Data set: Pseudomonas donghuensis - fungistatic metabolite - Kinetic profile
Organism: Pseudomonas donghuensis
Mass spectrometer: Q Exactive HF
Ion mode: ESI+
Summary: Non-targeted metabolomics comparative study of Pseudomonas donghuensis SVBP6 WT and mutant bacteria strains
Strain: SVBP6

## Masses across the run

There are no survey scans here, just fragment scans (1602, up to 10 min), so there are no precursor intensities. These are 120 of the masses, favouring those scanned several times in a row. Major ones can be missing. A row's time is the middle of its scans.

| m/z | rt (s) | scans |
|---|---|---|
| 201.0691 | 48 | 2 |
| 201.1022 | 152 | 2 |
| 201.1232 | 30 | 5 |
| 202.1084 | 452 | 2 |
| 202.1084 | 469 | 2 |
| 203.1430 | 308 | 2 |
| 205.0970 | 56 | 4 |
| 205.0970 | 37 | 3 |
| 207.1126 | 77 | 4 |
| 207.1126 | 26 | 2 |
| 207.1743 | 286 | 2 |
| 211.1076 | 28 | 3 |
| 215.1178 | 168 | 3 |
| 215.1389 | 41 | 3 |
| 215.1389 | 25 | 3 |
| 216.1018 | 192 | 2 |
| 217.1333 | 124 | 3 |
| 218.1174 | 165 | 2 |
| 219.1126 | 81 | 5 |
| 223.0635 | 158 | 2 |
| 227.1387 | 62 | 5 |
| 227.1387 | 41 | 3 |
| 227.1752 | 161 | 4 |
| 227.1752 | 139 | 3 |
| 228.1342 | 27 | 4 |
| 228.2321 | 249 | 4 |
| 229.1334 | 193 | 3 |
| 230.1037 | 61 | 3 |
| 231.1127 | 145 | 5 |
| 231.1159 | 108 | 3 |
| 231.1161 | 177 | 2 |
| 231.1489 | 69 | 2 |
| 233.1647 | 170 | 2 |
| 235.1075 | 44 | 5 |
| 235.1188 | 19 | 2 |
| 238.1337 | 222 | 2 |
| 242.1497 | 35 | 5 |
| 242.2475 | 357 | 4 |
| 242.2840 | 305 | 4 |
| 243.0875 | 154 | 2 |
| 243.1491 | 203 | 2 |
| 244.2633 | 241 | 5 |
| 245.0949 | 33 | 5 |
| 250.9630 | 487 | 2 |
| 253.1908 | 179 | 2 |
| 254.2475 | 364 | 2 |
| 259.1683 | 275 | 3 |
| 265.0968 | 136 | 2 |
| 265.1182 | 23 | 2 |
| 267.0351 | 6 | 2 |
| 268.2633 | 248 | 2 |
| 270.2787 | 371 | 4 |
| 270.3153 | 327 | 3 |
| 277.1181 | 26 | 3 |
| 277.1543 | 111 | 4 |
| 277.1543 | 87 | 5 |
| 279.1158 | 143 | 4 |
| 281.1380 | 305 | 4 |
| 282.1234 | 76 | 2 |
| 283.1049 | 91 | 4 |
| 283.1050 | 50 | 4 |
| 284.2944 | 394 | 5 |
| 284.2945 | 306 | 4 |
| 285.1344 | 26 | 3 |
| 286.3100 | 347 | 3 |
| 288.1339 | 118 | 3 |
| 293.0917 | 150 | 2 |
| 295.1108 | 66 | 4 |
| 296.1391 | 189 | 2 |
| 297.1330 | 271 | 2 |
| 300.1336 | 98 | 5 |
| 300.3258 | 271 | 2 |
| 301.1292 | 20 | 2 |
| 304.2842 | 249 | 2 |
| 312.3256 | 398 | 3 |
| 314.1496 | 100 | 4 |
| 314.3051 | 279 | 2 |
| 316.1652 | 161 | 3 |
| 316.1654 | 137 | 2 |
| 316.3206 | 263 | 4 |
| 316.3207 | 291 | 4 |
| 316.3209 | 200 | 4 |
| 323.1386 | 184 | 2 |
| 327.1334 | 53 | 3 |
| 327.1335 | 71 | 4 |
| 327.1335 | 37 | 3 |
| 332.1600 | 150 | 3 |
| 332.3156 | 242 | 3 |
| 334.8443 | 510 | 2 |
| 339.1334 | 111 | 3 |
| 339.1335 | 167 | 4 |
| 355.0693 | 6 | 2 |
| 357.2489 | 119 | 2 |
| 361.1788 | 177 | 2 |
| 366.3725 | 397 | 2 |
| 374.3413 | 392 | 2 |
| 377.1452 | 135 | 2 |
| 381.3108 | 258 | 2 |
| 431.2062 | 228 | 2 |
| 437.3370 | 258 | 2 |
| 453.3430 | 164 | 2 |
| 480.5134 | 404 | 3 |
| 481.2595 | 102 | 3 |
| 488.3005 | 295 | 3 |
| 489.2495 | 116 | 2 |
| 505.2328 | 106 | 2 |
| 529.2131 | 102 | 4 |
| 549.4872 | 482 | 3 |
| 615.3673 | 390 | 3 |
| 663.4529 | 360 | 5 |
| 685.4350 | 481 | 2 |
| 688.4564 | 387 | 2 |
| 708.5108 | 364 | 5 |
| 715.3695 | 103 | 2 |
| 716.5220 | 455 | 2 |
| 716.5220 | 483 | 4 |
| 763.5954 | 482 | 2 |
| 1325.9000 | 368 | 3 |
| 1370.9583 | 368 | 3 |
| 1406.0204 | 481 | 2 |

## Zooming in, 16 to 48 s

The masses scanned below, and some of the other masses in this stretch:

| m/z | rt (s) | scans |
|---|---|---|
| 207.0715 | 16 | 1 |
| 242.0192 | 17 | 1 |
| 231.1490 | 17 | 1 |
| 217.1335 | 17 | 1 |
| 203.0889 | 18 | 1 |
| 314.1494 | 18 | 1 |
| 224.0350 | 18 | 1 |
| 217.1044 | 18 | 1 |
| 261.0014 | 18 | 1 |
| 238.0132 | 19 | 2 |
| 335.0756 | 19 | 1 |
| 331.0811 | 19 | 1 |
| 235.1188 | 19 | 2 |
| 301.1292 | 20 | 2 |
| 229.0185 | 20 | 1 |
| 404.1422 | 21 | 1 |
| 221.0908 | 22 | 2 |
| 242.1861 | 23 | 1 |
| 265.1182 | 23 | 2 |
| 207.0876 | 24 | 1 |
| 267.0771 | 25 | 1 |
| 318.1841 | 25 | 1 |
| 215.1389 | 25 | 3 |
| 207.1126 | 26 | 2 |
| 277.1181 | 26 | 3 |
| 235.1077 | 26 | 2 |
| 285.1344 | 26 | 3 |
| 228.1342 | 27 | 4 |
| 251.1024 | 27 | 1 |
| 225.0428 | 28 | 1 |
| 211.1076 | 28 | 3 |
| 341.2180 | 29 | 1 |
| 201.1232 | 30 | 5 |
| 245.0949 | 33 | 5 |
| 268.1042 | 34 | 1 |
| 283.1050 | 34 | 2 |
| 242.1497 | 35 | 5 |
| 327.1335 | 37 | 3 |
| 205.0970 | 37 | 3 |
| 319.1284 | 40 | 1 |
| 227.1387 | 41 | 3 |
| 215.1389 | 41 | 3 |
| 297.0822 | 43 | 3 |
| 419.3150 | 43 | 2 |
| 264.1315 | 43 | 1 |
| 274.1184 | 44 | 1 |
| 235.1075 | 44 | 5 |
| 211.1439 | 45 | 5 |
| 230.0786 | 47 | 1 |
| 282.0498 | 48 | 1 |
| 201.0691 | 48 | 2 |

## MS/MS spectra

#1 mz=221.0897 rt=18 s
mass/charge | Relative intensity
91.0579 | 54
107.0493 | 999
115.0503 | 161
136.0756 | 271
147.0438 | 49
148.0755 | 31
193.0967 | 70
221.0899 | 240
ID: By mass alone: 136.0756 C8H10NO+, 115.0503 C4H7N2O2+, 107.0493 C7H7O+. Often a marker: 136.0756 (tyrosine immonium); isomers are possible.

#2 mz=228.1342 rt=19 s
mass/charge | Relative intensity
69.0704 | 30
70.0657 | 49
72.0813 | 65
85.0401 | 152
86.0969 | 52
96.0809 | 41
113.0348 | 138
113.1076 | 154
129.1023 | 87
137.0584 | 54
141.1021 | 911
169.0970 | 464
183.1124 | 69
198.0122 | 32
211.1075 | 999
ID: Likely formula C10H17N3O3 ([M+H]+, ion C10H18N3O3+). Likely class: Carboxylic acids and derivatives.
Chance of each structure for C10H17N3O3 [M+H]+: Cordycedipeptide A, CCC(C)C1NC(=O)C(CC(N)=O)NC1=O 0.39; CC(C)CC1NC(=O)C(CC(N)=O)NC1=O 0.20; other 0.41
Annotated peaks: 211.1075 = C10H15N2O3+ (NH3 lost); 183.1124 = C9H15N2O2+ (CH3NO lost); 169.0970 = C8H13N2O2+ (C2H5NO lost); 141.1021 = C7H13N2O+ (C3H5NO2 lost); 129.1023 = C6H13N2O+ (C4H5NO2 lost); 113.1076 = C6H13N2+ (C4H5NO3 lost); 113.0348 = C4H5N2O2+ (C6H13NO lost); 96.0809 = C6H10N+ (C4H8N2O3 lost); 86.0969 = C5H12N+ (C5H6N2O3 lost); 85.0401 = C3H5N2O+ (C7H13NO2 lost); 72.0813 = C4H10N+ (C6H8N2O3 lost); 70.0657 = C4H8N+ (C6H10N2O3 lost)

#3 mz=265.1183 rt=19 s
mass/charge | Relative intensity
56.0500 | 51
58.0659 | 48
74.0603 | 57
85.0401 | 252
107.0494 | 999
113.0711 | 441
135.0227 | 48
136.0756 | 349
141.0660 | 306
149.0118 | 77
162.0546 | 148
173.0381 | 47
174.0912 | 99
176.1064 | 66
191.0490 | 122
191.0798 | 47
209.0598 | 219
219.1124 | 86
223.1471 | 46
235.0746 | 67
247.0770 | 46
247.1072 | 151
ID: [M+H]+ of C13H16N2O4; a weak lead is CC(O)C1NC(=O)C(Cc2ccc(O)cc2)NC1=O or something close to it. Likely class: Carboxylic acids and derivatives.
Annotated peaks: 247.1072 = C13H15N2O3+ (H2O lost); 219.1124 = C12H15N2O2+ (CH2O2 lost); 176.1064 = C11H14NO+ (C2H3NO3 lost); 174.0912 = C11H12NO+ (C2H5NO3 lost); 162.0546 = C9H8NO2+ (C4H9NO2 lost); 141.0660 = C6H9N2O2+ (C7H8O2 lost); 136.0756 = C8H10NO+ (C5H7NO3 lost); 113.0711 = C5H9N2O+ (C8H8O3 lost); 107.0494 = C7H7O+ (C6H10N2O3 lost); 85.0401 = C3H5N2O+ (C10H12O3 lost); 74.0603 = C3H8NO+ (C10H9NO3 lost); 58.0659 = C3H8N+; 56.0500 = C3H6N+

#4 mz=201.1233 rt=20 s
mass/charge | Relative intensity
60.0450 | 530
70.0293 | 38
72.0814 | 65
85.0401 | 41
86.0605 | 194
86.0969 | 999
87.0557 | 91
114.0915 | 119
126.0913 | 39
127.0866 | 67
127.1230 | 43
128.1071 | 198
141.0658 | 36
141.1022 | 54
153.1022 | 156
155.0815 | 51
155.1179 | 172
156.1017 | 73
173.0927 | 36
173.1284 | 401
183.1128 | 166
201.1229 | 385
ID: Likely formula C9H16N2O3 ([M+H]+, ion C9H17N2O3+). Likely class: Carboxylic acids and derivatives.
Annotated peaks: 201.1229 = precursor; 183.1128 = C9H15N2O2+ (H2O lost); 173.1284 = C8H17N2O2+ (CO lost); 156.1017 = C8H14NO2+ (CH3NO lost); 155.1179 = C8H15N2O+ (CH2O2 lost); 155.0815 = C7H11N2O2+ (C2H6O lost); 153.1022 = C8H13N2O+ (CH4O2 lost); 141.1022 = C7H13N2O+ (C2H4O2 lost); 128.1071 = C7H14NO+ (C2H3NO2 lost); 127.1230 = C7H15N2+ (C2H2O3 lost); 127.0866 = C6H11N2O+ (C3H6O2 lost); 114.0915 = C6H12NO+ (C3H5NO2 lost); 87.0557 = C3H7N2O+ (C6H10O2 lost); 86.0969 = C5H12N+ (C4H5NO3 lost); 86.0605 = C4H8NO+ (C5H9NO2 lost); 85.0401 = C3H5N2O+ (C6H12O2 lost); 72.0814 = C4H10N+ (C5H7NO3 lost); 60.0450 = C2H6NO+ (C7H11NO2 lost)

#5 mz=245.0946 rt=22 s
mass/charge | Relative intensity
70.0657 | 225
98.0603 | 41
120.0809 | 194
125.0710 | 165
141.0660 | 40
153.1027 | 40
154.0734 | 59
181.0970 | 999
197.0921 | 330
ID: Likely formula C10H16N2O3S ([M+H]+, ion C10H17N2O3S+).
Chance of each structure for C10H16N2O3S [M+H]+: Cyclo(L-Pro-OMet), C[S+]([O-])CCC1NC(=O)C2CCCN2C1=O 0.34; other 0.66
Annotated peaks: 197.0921 = C9H13N2O3+ (CH4S lost); 181.0970 = C9H13N2O2+ (CH4OS lost); 153.1027 = C8H13N2O+ (C2H4O2S lost); 125.0710 = C6H9N2O+ (C4H8O2S lost); 120.0809 = C8H10N+ (C2H7NO3S lost); 98.0603 = C5H8NO+ (C5H9NO2S lost); 70.0657 = C4H8N+ (C6H9NO3S lost)

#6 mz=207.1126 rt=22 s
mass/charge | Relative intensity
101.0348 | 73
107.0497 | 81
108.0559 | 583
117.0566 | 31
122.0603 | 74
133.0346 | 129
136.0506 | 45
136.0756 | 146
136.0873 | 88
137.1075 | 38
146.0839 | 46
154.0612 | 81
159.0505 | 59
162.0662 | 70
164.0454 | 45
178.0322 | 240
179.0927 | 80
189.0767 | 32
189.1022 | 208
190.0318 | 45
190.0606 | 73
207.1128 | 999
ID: Tentative composition C11H15N2O2+. May be an in-source fragment.

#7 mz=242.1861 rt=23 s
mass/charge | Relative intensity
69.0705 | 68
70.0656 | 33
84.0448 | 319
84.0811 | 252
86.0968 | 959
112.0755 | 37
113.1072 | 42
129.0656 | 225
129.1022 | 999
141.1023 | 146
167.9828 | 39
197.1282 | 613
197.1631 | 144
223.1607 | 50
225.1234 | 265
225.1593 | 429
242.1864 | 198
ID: Ion formula C12H24N3O2+; adduct and structure open. Likely class: Carboximidic acids and derivatives.
Chance of each structure for C12H23N3O2 [M+H]+: 3-(4-aminobutyl)-6-(2-methylpropyl)piperazine-2,5-dione, CC(C)CC1NC(=O)C(CCCCN)NC1=O 0.24; 3-(4-aminobutyl)-6-[(2S)-butan-2-yl]piperazine-2,5-dione, CCC(C)C1NC(=O)C(CCCCN)NC1=O (in silico) 0.04; other 0.72
Annotated peaks: 242.1864 = precursor; 225.1593 = C12H21N2O2+ (NH3 lost); 197.1282 = C10H17N2O2+ (C2H7N lost); 141.1023 = C7H13N2O+ (C5H11NO lost); 129.1022 = C6H13N2O+ (C6H11NO lost); 129.0656 = C5H9N2O2+ (C7H15N lost); 113.1072 = C6H13N2+ (C6H11NO2 lost); 86.0968 = C5H12N+ (C7H12N2O2 lost); 84.0811 = C5H10N+ (C7H14N2O2 lost); 84.0448 = C4H6NO+ (C8H18N2O lost); 69.0705 = C5H9+ (C7H15N3O2 lost)

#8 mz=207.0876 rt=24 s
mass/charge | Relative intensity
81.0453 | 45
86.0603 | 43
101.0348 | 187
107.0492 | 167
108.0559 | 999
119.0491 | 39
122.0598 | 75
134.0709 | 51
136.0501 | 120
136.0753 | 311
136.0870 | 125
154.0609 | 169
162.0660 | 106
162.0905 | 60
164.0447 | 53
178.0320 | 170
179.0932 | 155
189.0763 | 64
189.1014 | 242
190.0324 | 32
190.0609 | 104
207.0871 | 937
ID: Tentative composition C9H11N4O2+.
Annotated peaks: 207.0871 = precursor; 190.0609 = C9H8N3O2+ (NH3 lost); 189.0763 = C9H9N4O+ (H2O lost); 179.0932 = C8H11N4O+ (CO lost); 164.0447 = C7H6N3O2+ (C2H5N lost); 162.0660 = C8H8N3O+ (CH3NO lost); 154.0609 = C6H8N3O2+ (C3H3N lost); 136.0870 = C7H10N3+ (C2HNO2 lost); 136.0753 = C8H10NO+ (CHN3O lost); 136.0501 = C6H6N3O+ (C3H5NO lost); 134.0709 = C7H8N3+ (C2H3NO2 lost); 122.0598 = C7H8NO+ (C2H3N3O lost); 108.0559 = C5H6N3+ (C4H5NO2 lost); 107.0492 = C7H7O+ (C2H4N4O lost); 101.0348 = C3H5N2O2+ (C6H6N2 lost); 86.0603 = C4H8NO+ (C5H3N3O lost); 81.0453 = C4H5N2+ (C5H6N2O2 lost)

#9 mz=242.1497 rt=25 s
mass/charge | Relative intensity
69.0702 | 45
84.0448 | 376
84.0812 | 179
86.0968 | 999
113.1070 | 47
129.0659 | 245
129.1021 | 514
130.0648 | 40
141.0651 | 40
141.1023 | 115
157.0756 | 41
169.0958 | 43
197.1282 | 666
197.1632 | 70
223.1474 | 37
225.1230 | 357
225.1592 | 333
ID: Ion formula C11H20N3O3+; adduct and structure open. Likely class: Carboxylic acids and derivatives.
Annotated peaks: 225.1230 = C11H17N2O3+ (NH3 lost); 197.1282 = C10H17N2O2+ (CH3NO lost); 157.0756 = C10H9N2+; 141.1023 = C7H13N2O+ (C4H7NO2 lost); 141.0651 = C6H9N2O2+ (C5H11NO lost); 129.1021 = C6H13N2O+ (C5H7NO2 lost); 129.0659 = C5H9N2O2+ (C6H11NO lost); 113.1070 = C6H13N2+ (C5H7NO3 lost); 86.0968 = C5H12N+ (C6H8N2O3 lost); 84.0812 = C5H10N+ (C6H10N2O3 lost); 84.0448 = C4H6NO+ (C7H14N2O2 lost); 69.0702 = C5H9+ (C6H11N3O3 lost)

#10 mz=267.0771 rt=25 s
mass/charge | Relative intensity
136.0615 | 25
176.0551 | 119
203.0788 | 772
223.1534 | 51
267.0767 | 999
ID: Tentative composition C10H16N2NaO3S+.
Chance of each structure for C10H16N2O3S [M+Na]+: Cyclo(L-Pro-OMet), C[S+]([O-])CCC1NC(=O)C2CCCN2C1=O 0.41; other 0.59
Annotated peaks: 267.0767 = precursor; 203.0788 = C9H12N2NaO2+ (CH4OS lost); 176.0551 = C7H9N2NaO2+•

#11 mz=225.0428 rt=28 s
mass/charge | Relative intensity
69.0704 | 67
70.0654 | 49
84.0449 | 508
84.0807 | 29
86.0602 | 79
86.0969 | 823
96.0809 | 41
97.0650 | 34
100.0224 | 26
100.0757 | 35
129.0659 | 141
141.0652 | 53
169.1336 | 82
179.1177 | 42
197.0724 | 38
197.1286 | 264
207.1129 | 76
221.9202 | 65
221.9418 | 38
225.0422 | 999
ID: By mass alone: 86.0602 C4H8NO+, 84.0449 C4H6NO+, 70.0654 C4H8N+, 69.0704 C5H9+. Often a marker: 84.0449 (glutamate or glutamine fragment); isomers are possible.

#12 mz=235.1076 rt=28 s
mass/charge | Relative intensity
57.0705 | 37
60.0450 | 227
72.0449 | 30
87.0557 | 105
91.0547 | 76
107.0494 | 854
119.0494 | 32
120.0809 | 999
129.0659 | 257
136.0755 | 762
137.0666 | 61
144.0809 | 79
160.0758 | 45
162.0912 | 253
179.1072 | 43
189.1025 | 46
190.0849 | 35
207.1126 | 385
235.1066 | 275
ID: Ion formula C12H15N2O3+; adduct and structure open. Likely class: Carboxylic acids and derivatives.
Annotated peaks: 235.1066 = precursor; 207.1126 = C11H15N2O2+ (CO lost); 189.1025 = C11H13N2O+ (CH2O2 lost); 179.1072 = C11H15O2+ (CN2O lost); 162.0912 = C10H12NO+ (C2H3NO2 lost); 160.0758 = C10H10NO+ (C2H5NO2 lost); 144.0809 = C10H10N+ (C2H5NO3 lost); 136.0755 = C8H10NO+ (C4H5NO2 lost); 129.0659 = C5H9N2O2+ (C7H6O lost); 120.0809 = C8H10N+ (C4H5NO3 lost); 107.0494 = C7H7O+ (C5H8N2O2 lost); 91.0547 = C7H7+ (C5H8N2O3 lost); 87.0557 = C3H7N2O+ (C9H8O2 lost); 60.0450 = C2H6NO+ (C10H9NO2 lost)

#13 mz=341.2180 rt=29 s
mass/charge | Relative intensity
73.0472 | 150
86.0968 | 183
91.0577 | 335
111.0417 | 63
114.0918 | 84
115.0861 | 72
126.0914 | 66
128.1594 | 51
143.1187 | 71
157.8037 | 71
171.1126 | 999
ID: Ion formula C16H29N4O4+; adduct and structure open.
Annotated peaks: 171.1126 = C8H15N2O2+ (C8H14N2O2 lost); 143.1187 = C7H15N2O+ (C9H14N2O3 lost); 126.0914 = C7H12NO+; 115.0861 = C5H11N2O+; 114.0918 = C6H12NO+; 86.0968 = C5H12N+

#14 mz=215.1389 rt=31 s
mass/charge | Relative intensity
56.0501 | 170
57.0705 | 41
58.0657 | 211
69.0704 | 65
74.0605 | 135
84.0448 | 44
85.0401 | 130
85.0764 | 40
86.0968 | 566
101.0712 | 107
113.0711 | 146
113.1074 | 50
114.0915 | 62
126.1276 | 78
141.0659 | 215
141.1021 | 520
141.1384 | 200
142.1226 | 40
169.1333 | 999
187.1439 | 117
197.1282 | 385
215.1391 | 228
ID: Likely formula C10H18N2O3 ([M+H]+, ion C10H19N2O3+).
Chance of each structure for C10H18N2O3 [M+H]+: CC(C)CC1NC(=O)C(C(C)O)NC1=O 0.20; 3-butan-2-yl-6-(1-hydroxyethyl)piperazine-2,5-dione, CCC(C)C1NC(=O)C(C(C)O)NC1=O (in silico) 0.08; other 0.72
Annotated peaks: 215.1391 = precursor; 197.1282 = C10H17N2O2+ (H2O lost); 187.1439 = C9H19N2O2+ (CO lost); 169.1333 = C9H17N2O+ (CH2O2 lost); 141.1384 = C8H17N2+ (C2H2O3 lost); 141.1021 = C7H13N2O+ (C3H6O2 lost); 141.0659 = C6H9N2O2+ (C4H10O lost); 126.1276 = C8H16N+ (C2H3NO3 lost); 114.0915 = C6H12NO+ (C4H7NO2 lost); 113.1074 = C6H13N2+ (C4H6O3 lost); 113.0711 = C5H9N2O+ (C5H10O2 lost); 101.0712 = C4H9N2O+ (C6H10O2 lost); 86.0968 = C5H12N+ (C5H7NO3 lost); 85.0764 = C4H9N2+ (C6H10O3 lost); 85.0401 = C3H5N2O+ (C7H14O2 lost); 84.0448 = C4H6NO+ (C6H13NO2 lost); 74.0605 = C3H8NO+ (C7H11NO2 lost); 69.0704 = C5H9+ (C5H10N2O3 lost); 58.0657 = C3H8N+ (C7H11NO3 lost); 57.0705 = C4H9+ (C6H10N2O3 lost); 56.0501 = C3H6N+ (C7H13NO3 lost)

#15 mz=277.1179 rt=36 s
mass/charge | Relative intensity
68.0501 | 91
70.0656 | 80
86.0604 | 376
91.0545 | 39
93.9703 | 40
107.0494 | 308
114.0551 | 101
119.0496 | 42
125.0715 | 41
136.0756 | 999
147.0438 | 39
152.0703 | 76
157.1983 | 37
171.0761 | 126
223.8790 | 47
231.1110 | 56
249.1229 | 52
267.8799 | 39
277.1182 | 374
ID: Ion formula C14H17N2O4+; adduct and structure open. Likely class: Carboxylic acids and derivatives.
Annotated peaks: 277.1182 = precursor; 249.1229 = C13H17N2O3+ (CO lost); 171.0761 = C7H11N2O3+ (C7H6O lost); 152.0703 = C8H10NO2+ (C6H7NO2 lost); 136.0756 = C8H10NO+ (C6H7NO3 lost); 125.0715 = C6H9N2O+ (C8H8O3 lost); 119.0496 = C8H7O+ (C6H10N2O3 lost); 114.0551 = C5H8NO2+ (C9H9NO2 lost); 107.0494 = C7H7O+ (C7H10N2O3 lost); 86.0604 = C4H8NO+ (C10H9NO3 lost); 70.0656 = C4H8N+; 68.0501 = C4H6N+

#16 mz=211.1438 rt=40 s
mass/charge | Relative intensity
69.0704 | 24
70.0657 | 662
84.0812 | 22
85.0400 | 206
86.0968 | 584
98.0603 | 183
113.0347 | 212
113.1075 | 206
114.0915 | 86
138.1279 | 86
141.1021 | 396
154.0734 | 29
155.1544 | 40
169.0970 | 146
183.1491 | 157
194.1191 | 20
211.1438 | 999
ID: Likely formula C11H18N2O2 ([M+H]+, ion C11H19N2O2+). Likely class: Carboxylic acids and derivatives.
Chance of each structure for C11H18N2O2 [M+H]+: Cyclo(proline-leucine), CC(C)CC1NC(=O)C2CCCN2C1=O 0.22; other 0.78
Annotated peaks: 211.1438 = precursor; 183.1491 = C10H19N2O+ (CO lost); 169.0970 = C8H13N2O2+ (C3H6 lost); 155.1544 = C9H19N2+ (C2O2 lost); 141.1021 = C7H13N2O+ (C4H6O lost); 138.1279 = C9H16N+ (C2H3NO2 lost); 114.0915 = C6H12NO+ (C5H7NO lost); 113.1075 = C6H13N2+ (C5H6O2 lost); 113.0347 = C4H5N2O2+ (C7H14 lost); 98.0603 = C5H8NO+ (C6H11NO lost); 86.0968 = C5H12N+ (C6H7NO2 lost); 85.0400 = C3H5N2O+ (C8H14O lost); 70.0657 = C4H8N+ (C7H11NO2 lost)

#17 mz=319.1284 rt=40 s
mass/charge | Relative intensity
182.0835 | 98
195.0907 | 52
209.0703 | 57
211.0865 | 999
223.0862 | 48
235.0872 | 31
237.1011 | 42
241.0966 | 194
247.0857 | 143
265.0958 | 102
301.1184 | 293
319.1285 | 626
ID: Likely formula C16H18N2O5 ([M+H]+, ion C16H19N2O5+).
Chance of each structure for C16H18N2O5 [M+H]+: 1-(1H-perimidin-2-yl)pentane-1,2,3,4,5-pentol, OCC(O)C(O)C(O)C(O)C1=Nc2cccc3cccc(c23)N1 0.16; 1-(9H-pyrido[3,4-b]indol-1-yl)pentane-1,2,3,4,5-pentol, OCC(O)C(O)C(O)C(O)c1nccc2c1[nH]c1ccccc12 (in silico) 0.13; 1-(1H-benzo[f]benzimidazol-2-yl)pentane-1,2,3,4,5-pentol, OCC(O)C(O)C(O)C(O)c1nc2cc3ccccc3cc2[nH]1 0.13; OCc1cc2c([nH]c3ccccc32)c(C(O)C(O)C(O)CO)n1 0.06; other 0.52
Annotated peaks: 319.1285 = precursor; 301.1184 = C16H17N2O4+ (H2O lost); 241.0966 = C14H13N2O2+ (C2H6O3 lost); 223.0862 = C14H11N2O+; 211.0865 = C13H11N2O+ (C3H8O4 lost); 209.0703 = C13H9N2O+

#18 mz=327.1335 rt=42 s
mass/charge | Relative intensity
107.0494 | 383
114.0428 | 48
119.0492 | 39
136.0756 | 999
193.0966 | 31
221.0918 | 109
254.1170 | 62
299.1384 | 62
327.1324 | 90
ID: Likely O=C1NC(Cc2ccc(O)cc2)C(=O)NC1Cc1ccc(O)cc1 or a close isomer (C18H18N2O4, [M+H]+). Likely class: Carboxylic acids and derivatives.
Annotated peaks: 327.1324 = precursor; 299.1384 = C17H19N2O3+ (CO lost); 254.1170 = C16H16NO2+ (C2H3NO2 lost); 221.0918 = C11H13N2O3+ (C7H6O lost); 136.0756 = C8H10NO+ (C10H9NO3 lost); 107.0494 = C7H7O+

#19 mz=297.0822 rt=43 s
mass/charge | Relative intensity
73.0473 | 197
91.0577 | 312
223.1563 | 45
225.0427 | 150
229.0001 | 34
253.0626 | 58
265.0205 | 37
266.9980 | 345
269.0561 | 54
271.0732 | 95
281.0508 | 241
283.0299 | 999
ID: Probably not a sample metabolite as such: iron adduct ion, FeC10H25O4S+.

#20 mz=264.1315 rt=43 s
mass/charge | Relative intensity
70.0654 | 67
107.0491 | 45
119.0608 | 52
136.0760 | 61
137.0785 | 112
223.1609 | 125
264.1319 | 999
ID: Ion formula C11H19N3NaO3+; adduct and structure open. This ion alone may not settle the call.

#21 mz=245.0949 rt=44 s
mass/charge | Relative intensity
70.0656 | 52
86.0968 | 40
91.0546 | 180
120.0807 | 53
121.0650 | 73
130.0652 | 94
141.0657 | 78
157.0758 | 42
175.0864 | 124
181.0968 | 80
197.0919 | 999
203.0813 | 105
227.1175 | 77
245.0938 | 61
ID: Likely formula C10H16N2O3S ([M+H]+, ion C10H17N2O3S+). This scan alone may not settle the call.
Chance of each structure for C10H16N2O3S [M+H]+: Cyclo(L-Pro-OMet), C[S+]([O-])CCC1NC(=O)C2CCCN2C1=O 0.27; other 0.73
Annotated peaks: 245.0938 = precursor; 197.0919 = C9H13N2O3+ (CH4S lost); 181.0968 = C9H13N2O2+ (CH4OS lost); 175.0864 = C10H11N2O+; 157.0758 = C10H9N2+; 141.0657 = C6H9N2O2+ (C4H8OS lost); 130.0652 = C9H8N+; 121.0650 = C8H9O+ (C2H8N2O2S lost); 120.0807 = C8H10N+ (C2H7NO3S lost); 91.0546 = C7H7+ (C3H10N2O3S lost); 86.0968 = C5H12N+ (C5H5NO3S lost); 70.0656 = C4H8N+ (C6H9NO3S lost)

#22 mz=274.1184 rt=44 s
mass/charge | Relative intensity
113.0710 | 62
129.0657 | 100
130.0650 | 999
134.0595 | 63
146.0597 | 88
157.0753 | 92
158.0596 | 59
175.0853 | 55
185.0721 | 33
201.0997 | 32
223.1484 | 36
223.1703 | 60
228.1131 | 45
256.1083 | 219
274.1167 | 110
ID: Likely formula C14H15N3O3 ([M+H]+, ion C14H16N3O3+).
Chance of each structure for C14H15N3O3 [M+H]+: CC1NC(=O)C2CC3(O)c4ccccc4NC3N2C1=O 0.34; CN1CC(=O)N2C3Nc4ccccc4C3C(O)C2C1=O 0.04; other 0.62
Annotated peaks: 274.1167 = precursor; 256.1083 = C14H14N3O2+ (H2O lost); 228.1131 = C13H14N3O+ (CH2O2 lost); 158.0596 = C10H8NO+ (C4H8N2O2 lost); 157.0753 = C10H9N2+ (C4H7NO3 lost); 146.0597 = C9H8NO+ (C5H8N2O2 lost); 134.0595 = C8H8NO+ (C6H8N2O2 lost); 130.0650 = C9H8N+ (C5H8N2O3 lost); 129.0657 = C5H9N2O2+ (C9H7NO lost); 113.0710 = C5H9N2O+ (C9H7NO2 lost)

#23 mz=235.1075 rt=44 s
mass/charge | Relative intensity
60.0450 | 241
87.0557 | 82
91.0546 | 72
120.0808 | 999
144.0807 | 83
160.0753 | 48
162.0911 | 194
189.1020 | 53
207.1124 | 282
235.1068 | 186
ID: [M+H]+ of C12H14N2O3; a weak lead is CYCLO(-PHE-SER), O=C1NC(Cc2ccccc2)C(=O)NC1CO or something close to it. Likely class: Carboxylic acids and derivatives.
Annotated peaks: 235.1068 = precursor; 207.1124 = C11H15N2O2+ (CO lost); 189.1020 = C11H13N2O+ (CH2O2 lost); 162.0911 = C10H12NO+ (C2H3NO2 lost); 160.0753 = C10H10NO+ (C2H5NO2 lost); 144.0807 = C10H10N+ (C2H5NO3 lost); 120.0808 = C8H10N+ (C4H5NO3 lost); 91.0546 = C7H7+ (C5H8N2O3 lost); 87.0557 = C3H7N2O+ (C9H8O2 lost); 60.0450 = C2H6NO+ (C10H9NO2 lost)

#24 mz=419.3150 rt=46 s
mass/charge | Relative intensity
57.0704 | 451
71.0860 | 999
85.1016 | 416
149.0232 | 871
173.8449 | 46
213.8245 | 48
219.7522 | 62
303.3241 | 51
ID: Likely formula C26H42O4 ([M+H]+, ion C26H43O4+). Likely class: Benzene and substituted derivatives.
Annotated peaks: 149.0232 = C8H5O3+; 85.1016 = C6H13+; 71.0860 = C5H11+; 57.0704 = C4H9+

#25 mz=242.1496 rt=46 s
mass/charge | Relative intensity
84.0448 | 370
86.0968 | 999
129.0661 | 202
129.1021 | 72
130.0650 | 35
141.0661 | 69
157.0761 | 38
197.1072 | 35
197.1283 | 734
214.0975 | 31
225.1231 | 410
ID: [M+H]+ of C11H19N3O3; a weak lead is CC(C)CC1NC(=O)C(CCC(N)=O)NC1=O or something close to it. Likely class: Carboxylic acids and derivatives.
Annotated peaks: 225.1231 = C11H17N2O3+ (NH3 lost); 197.1283 = C10H17N2O2+ (CH3NO lost); 141.0661 = C6H9N2O2+ (C5H11NO lost); 129.1021 = C6H13N2O+ (C5H7NO2 lost); 129.0661 = C5H9N2O2+ (C6H11NO lost); 86.0968 = C5H12N+ (C6H8N2O3 lost); 84.0448 = C4H6NO+ (C7H14N2O2 lost)

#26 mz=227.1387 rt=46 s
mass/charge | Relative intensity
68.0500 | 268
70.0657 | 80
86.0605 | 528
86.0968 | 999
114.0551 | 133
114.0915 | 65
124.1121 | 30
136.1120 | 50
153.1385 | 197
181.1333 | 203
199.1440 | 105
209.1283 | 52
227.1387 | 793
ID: Likely formula C11H18N2O3 ([M+H]+, ion C11H19N2O3+). Likely class: Carboxylic acids and derivatives.
Chance of each structure for C11H18N2O3 [M+H]+: CC(C)CC1NC(=O)C2C(O)CCN2C1=O 0.27; cyclo(L-Leu-L-4-Hyp), CC(C)CC1NC(=O)C2CC(O)CN2C1=O 0.12; cyclo(2-Hydroxy-Pro-Leu), CC(C)CC1NC(=O)C2(O)CCCN2C1=O 0.09; CCC(C)C1NC(=O)C2C(O)CCN2C1=O 0.06; CC(C)CC1N=C(O)C2CCC(O)N2C1=O 0.06; other 0.40
Annotated peaks: 227.1387 = precursor; 209.1283 = C11H17N2O2+ (H2O lost); 199.1440 = C10H19N2O2+ (CO lost); 181.1333 = C10H17N2O+ (CH2O2 lost); 153.1385 = C9H17N2+ (C2H2O3 lost); 136.1120 = C9H14N+ (C2H5NO3 lost); 114.0915 = C6H12NO+ (C5H7NO2 lost); 114.0551 = C5H8NO2+ (C6H11NO lost); 86.0968 = C5H12N+ (C6H7NO3 lost); 86.0605 = C4H8NO+ (C7H11NO2 lost); 70.0657 = C4H8N+ (C7H11NO3 lost); 68.0500 = C4H6N+ (C7H13NO3 lost)

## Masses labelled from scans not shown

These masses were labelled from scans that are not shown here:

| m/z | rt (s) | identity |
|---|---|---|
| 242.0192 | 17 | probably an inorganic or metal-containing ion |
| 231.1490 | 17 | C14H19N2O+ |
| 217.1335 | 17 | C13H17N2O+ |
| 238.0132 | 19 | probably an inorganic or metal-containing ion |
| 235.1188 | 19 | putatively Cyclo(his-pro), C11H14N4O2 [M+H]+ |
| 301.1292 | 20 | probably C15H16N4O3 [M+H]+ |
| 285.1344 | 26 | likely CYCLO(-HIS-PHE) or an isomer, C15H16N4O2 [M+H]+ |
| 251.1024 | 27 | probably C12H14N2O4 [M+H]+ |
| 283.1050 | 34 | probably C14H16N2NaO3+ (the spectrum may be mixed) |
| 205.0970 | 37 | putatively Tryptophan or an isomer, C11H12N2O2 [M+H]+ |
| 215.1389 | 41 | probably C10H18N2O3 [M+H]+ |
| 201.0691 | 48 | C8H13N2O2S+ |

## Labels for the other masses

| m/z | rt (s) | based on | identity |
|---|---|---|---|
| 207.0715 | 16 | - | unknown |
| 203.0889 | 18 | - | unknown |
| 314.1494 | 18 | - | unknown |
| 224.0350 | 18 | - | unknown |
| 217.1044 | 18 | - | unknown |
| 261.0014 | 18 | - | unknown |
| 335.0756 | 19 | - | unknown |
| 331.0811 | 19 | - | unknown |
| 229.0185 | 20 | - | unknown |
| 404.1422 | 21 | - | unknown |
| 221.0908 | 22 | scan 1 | unknown |
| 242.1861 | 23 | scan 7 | C12H24N3O2+ |
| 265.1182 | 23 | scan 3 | tentatively CC(O)C1NC(=O)C(Cc2ccc(O)cc2)NC1=O or an isomer, C13H16N2O4 [M+H]+ |
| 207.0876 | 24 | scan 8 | tentatively C9H11N4O2+ |
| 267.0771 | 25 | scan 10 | tentatively C10H16N2NaO3S+ |
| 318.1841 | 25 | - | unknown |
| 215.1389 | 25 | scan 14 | probably C10H18N2O3 [M+H]+ |
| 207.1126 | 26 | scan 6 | tentatively C11H15N2O2+ |
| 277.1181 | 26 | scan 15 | C14H17N2O4+ |
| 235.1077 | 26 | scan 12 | C12H15N2O3+ |
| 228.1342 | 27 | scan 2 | probably C10H17N3O3 [M+H]+ |
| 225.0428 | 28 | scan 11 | unknown |
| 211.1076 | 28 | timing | probably [M+H-NH3]+ of the molecule that gives 228.1342 (C10H17N3O3) |
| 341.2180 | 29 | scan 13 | C16H29N4O4+ |
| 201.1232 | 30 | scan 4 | probably C9H16N2O3 [M+H]+ |
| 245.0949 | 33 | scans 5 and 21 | probably C10H16N2O3S [M+H]+ |
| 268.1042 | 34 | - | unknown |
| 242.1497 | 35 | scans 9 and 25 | tentatively CC(C)CC1NC(=O)C(CCC(N)=O)NC1=O or an isomer, C11H19N3O3 [M+H]+ |
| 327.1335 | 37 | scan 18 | likely O=C1NC(Cc2ccc(O)cc2)C(=O)NC1Cc1ccc(O)cc1 or an isomer, C18H18N2O4 [M+H]+ |
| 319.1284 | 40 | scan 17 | probably C16H18N2O5 [M+H]+ |
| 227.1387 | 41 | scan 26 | probably C11H18N2O3 [M+H]+ |
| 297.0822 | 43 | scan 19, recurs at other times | probably an iron adduct ion (perhaps background, or a peak's tail) |
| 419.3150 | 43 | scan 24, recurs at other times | probably C26H42O4 [M+H]+ (perhaps background, or a peak's tail) |
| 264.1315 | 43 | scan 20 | probably C11H19N3NaO3+ |
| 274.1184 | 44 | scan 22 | probably C14H15N3O3 [M+H]+ |
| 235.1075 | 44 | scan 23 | tentatively CYCLO(-PHE-SER) or an isomer, C12H14N2O3 [M+H]+ |
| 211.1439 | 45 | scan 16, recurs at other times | probably C11H18N2O2 [M+H]+ (perhaps background, or a peak's tail) |
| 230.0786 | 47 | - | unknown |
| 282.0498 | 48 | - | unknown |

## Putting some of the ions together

- At 27 s, 2 masses probably come from one molecule, C10H17N3O3: 228.1342 [M+H]+ and 211.1076 [M+H-NH3]+.